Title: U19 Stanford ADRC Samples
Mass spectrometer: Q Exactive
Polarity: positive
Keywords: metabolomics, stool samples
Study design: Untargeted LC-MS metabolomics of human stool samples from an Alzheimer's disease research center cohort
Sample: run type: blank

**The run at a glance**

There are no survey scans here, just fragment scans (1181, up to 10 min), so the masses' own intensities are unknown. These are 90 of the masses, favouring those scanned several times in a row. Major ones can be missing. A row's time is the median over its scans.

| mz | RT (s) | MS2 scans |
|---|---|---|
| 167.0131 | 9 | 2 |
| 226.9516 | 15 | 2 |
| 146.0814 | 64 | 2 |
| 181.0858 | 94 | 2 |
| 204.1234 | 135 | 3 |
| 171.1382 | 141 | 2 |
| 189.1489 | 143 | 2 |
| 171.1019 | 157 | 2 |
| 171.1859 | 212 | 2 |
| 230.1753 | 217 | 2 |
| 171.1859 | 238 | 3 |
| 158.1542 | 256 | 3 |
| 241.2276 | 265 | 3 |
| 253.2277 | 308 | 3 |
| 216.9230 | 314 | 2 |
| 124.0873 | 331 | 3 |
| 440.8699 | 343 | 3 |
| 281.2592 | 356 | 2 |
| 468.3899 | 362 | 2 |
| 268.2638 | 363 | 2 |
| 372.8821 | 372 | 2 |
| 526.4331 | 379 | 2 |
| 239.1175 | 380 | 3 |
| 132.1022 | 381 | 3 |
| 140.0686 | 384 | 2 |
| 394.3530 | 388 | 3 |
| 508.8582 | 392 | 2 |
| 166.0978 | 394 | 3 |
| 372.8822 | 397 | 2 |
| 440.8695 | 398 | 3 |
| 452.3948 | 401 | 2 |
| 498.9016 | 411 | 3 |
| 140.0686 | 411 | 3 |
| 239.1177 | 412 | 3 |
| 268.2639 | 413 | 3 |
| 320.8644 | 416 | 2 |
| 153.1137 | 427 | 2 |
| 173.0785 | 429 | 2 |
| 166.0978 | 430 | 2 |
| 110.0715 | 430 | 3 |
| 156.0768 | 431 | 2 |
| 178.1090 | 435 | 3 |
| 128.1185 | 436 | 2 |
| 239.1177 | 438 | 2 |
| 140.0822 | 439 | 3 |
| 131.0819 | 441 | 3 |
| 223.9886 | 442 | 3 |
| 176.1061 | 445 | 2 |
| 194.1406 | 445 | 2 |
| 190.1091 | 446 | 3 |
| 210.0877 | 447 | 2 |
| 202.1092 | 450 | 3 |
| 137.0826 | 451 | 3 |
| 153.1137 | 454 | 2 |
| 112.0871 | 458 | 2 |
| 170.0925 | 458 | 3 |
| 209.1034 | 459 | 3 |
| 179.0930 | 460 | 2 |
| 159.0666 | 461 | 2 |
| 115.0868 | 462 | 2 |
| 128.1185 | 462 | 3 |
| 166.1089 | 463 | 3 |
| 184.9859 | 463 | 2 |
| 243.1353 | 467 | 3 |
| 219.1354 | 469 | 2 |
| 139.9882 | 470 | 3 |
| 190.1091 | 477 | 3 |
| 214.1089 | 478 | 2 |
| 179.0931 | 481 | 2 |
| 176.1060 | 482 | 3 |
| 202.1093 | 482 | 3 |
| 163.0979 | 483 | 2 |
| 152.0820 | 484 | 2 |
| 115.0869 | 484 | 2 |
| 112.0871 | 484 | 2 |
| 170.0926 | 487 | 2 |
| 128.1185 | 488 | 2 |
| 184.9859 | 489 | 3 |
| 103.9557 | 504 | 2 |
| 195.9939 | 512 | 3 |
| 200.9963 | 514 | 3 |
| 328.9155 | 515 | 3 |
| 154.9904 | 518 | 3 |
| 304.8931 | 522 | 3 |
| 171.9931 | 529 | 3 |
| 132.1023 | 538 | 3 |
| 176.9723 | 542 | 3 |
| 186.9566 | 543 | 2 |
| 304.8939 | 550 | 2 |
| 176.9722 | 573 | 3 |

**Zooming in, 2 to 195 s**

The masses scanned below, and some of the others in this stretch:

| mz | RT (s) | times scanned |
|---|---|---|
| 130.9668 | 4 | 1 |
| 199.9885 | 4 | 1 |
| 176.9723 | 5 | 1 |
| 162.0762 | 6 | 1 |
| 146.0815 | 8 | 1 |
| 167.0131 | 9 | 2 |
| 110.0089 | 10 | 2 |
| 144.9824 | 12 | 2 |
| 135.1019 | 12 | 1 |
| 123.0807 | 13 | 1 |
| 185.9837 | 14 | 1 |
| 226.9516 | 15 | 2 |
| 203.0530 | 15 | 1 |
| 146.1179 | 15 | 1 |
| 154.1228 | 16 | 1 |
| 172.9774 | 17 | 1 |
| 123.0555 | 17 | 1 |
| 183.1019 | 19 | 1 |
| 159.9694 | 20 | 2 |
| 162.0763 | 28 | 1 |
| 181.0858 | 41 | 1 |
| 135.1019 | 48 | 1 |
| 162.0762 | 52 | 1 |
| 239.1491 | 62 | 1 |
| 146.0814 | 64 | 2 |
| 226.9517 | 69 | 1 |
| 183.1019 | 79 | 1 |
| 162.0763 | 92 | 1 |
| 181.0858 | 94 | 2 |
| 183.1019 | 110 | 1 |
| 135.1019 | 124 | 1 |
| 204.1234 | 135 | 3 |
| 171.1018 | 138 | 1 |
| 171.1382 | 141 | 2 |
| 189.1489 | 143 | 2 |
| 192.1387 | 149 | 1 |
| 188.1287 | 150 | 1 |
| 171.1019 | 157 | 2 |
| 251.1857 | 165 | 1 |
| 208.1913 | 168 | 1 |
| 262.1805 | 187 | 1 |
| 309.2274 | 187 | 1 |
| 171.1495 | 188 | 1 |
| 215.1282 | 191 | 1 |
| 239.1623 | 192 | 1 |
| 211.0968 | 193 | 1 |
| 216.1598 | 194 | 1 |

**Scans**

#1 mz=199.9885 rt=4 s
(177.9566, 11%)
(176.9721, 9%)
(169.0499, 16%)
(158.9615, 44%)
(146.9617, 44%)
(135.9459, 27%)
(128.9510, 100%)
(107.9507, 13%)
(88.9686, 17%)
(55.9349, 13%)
Likely inorganic or metal-containing ion.

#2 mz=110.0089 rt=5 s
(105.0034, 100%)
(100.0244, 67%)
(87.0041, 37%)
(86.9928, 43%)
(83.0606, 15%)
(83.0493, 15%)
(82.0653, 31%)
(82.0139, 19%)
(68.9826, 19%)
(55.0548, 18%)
Reads as magnesium adduct ion (MgC3H4NO2+).

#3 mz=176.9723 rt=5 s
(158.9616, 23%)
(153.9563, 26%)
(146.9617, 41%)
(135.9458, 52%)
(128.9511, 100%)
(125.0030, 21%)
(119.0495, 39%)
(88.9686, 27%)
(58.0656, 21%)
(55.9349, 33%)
Likely inorganic or metal-containing ion.

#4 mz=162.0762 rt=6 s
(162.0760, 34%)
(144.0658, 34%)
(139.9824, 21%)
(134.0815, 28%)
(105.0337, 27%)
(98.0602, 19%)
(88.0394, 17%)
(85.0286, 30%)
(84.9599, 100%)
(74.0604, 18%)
Composition C6H12NO4+; not identified further.
Peak assignments:
  162.0760 = C6H12NO4+ precursor
  144.0658 = C6H10NO3+
  134.0815 = C5H12NO3+
  98.0602 = C5H8NO+
  88.0394 = C3H6NO2+
  85.0286 = C4H5O2+
  74.0604 = C3H8NO+

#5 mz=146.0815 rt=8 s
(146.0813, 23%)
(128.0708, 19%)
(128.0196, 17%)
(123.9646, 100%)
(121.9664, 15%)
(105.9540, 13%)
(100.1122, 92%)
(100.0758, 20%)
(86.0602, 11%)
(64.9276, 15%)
Likely formula C6H11NO3 ([M+H]+, ion C6H12NO3+). Some main peaks are unassigned, so the spectrum may be mixed.

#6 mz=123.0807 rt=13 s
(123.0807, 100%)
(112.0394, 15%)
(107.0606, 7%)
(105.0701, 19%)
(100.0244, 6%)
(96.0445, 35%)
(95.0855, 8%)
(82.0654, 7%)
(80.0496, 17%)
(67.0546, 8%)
Composition C8H11O+; not identified further.

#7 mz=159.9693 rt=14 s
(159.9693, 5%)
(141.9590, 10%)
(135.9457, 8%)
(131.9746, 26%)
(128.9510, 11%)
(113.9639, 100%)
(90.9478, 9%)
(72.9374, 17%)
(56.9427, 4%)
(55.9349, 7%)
Likely inorganic or metal-containing ion.

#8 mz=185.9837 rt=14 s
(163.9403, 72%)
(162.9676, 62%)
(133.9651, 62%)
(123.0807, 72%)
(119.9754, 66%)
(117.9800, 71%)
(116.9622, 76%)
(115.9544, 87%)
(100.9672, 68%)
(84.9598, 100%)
Likely inorganic or metal-containing ion.

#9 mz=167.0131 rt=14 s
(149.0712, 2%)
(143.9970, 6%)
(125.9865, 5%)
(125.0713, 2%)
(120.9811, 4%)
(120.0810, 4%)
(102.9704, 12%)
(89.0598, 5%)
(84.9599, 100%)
Likely inorganic or metal-containing ion.

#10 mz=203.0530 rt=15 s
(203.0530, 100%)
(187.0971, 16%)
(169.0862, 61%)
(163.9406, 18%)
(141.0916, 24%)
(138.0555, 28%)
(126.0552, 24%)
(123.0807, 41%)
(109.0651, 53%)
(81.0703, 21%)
Ion formula probably C6H12NaO6+. This scan alone may not settle the call. Some main peaks are unassigned, so the spectrum may be mixed.

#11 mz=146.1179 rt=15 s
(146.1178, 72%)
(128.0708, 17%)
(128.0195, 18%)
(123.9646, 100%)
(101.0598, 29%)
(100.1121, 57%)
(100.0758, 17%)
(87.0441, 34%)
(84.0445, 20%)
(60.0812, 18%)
Composition C7H16NO2+; not identified further.
Peak assignments:
  146.1178 = C7H16NO2+ precursor
  101.0598 = C5H9O2+
  100.1121 = C6H14N+
  100.0758 = C5H10NO+
  87.0441 = C4H7O2+
  84.0445 = C4H6NO+
  60.0812 = C3H10N+

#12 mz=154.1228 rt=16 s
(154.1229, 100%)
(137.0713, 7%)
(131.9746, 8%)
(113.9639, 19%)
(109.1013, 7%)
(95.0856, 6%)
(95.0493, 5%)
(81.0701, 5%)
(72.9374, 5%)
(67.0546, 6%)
Composition C9H16NO+; not identified further. This scan alone may not settle the call.

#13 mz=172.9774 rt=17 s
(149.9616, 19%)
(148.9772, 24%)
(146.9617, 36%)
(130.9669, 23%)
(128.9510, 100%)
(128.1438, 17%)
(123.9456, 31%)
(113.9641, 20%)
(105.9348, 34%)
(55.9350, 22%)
Likely inorganic or metal-containing ion.

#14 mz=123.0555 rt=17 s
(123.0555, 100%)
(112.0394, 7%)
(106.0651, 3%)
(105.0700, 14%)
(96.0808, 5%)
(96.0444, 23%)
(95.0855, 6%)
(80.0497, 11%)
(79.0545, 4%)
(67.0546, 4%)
Likely formula C6H6N2O ([M+H]+, ion C6H7N2O+).

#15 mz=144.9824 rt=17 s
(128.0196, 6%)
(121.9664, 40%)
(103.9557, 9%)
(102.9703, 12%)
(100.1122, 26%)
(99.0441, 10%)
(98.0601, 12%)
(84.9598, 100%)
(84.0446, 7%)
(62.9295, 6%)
Likely inorganic or metal-containing ion. This scan alone may not settle the call.

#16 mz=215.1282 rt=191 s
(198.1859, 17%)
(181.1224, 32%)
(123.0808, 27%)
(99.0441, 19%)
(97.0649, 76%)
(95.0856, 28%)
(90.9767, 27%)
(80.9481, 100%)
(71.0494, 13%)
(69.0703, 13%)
Likely formula C11H18O4 ([M+H]+, ion C11H19O4+).
Peak assignments:
  123.0808 = C8H11O+
  99.0441 = C5H7O2+
  97.0649 = C6H9O+
  95.0856 = C7H11+
  71.0494 = C4H7O+
  69.0703 = C5H9+

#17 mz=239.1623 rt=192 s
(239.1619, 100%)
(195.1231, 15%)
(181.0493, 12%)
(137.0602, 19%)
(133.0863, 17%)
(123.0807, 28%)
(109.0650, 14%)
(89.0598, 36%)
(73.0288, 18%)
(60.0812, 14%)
Ion formula probably C12H24NaO3+. The call may need more than this one scan.
Peak assignments:
  239.1619 = C12H24NaO3+ precursor
  123.0807 = C8H11O+
  109.0650 = C7H9O+
  73.0288 = C3H5O2+

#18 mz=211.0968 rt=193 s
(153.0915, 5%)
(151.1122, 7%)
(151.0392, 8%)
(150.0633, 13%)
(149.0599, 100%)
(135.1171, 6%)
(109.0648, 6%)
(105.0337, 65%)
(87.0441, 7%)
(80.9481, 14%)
[M+H]+ of C11H14O4; a weak lead is 2-(2-Hydroxyethoxy)ethyl benzoate, O=C(OCCOCCO)c1ccccc1 or something close to it. Class: Benzene and substituted derivatives.
Possible structures for C11H14O4 [M+H]+ (probability):
  0.42 2-(2-Hydroxyethoxy)ethyl benzoate, O=C(OCCOCCO)c1ccccc1
  0.58 none of these
Peak assignments:
  153.0915 = C9H13O2+
  151.0392 = C8H7O3+
  149.0599 = C9H9O2+
  109.0648 = C7H9O+
  105.0337 = C7H5O+
  87.0441 = C4H7O2+

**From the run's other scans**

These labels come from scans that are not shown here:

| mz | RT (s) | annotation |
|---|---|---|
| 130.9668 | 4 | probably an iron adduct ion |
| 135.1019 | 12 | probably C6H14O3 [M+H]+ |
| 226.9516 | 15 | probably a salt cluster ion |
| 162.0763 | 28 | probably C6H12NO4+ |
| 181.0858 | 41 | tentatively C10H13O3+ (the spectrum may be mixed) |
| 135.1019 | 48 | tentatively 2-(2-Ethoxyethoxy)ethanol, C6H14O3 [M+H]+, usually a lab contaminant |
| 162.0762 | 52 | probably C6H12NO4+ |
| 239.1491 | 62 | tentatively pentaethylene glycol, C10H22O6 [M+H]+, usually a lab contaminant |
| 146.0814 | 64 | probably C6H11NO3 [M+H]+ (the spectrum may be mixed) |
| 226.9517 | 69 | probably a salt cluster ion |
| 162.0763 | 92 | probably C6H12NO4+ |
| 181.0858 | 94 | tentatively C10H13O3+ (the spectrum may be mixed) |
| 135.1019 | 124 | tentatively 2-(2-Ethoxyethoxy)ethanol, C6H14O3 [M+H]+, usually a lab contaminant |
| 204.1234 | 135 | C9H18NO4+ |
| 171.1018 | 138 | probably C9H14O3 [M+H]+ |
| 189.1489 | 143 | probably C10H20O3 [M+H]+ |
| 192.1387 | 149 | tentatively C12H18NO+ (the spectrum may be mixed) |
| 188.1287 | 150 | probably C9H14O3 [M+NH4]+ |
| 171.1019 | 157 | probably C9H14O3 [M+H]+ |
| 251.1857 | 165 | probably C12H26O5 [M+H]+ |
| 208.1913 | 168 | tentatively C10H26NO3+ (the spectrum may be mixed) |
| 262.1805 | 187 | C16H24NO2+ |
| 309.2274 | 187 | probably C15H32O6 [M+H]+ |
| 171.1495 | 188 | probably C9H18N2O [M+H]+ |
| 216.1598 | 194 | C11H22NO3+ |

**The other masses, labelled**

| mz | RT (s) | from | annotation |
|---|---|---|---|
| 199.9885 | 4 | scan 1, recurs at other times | probably an inorganic or metal-containing ion (perhaps background, or a peak's tail) |
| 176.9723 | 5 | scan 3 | probably an inorganic or metal-containing ion |
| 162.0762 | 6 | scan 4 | C6H12NO4+ |
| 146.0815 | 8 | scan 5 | probably C6H11NO3 [M+H]+ (the spectrum may be mixed) |
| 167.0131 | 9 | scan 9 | probably an inorganic or metal-containing ion |
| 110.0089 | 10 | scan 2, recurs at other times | probably a magnesium adduct ion (perhaps background, or a peak's tail) |
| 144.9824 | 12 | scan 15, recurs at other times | probably an inorganic or metal-containing ion (perhaps background, or a peak's tail) |
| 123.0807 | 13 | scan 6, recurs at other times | probably C8H11O+ (perhaps background, or a peak's tail) |
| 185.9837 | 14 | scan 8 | probably an inorganic or metal-containing ion |
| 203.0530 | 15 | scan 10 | tentatively C6H12NaO6+ (the spectrum may be mixed) |
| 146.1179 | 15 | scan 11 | C7H16NO2+ |
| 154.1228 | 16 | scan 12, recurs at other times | probably C9H16NO+ (perhaps background, or a peak's tail) |
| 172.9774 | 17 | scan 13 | probably an inorganic or metal-containing ion |
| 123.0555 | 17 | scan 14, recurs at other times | probably C6H6N2O [M+H]+ (perhaps background, or a peak's tail) |
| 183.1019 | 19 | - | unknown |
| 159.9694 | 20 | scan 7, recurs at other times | probably an inorganic or metal-containing ion (perhaps background, or a peak's tail) |
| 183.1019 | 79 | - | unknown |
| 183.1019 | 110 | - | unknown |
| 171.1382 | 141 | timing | probably [M+H-H2O]+ of the molecule that gives 189.1489 (C10H20O3) |
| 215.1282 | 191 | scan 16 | probably C11H18O4 [M+H]+ |
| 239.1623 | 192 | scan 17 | tentatively C12H24NaO3+ |
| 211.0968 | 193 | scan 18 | tentatively 2-(2-Hydroxyethoxy)ethyl benzoate or an isomer, C11H14O4 [M+H]+, usually a lab contaminant |

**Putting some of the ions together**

- At 143 s, 2 masses probably come from one molecule, C10H20O3: 189.1489 [M+H]+ and 171.1382 [M+H-H2O]+.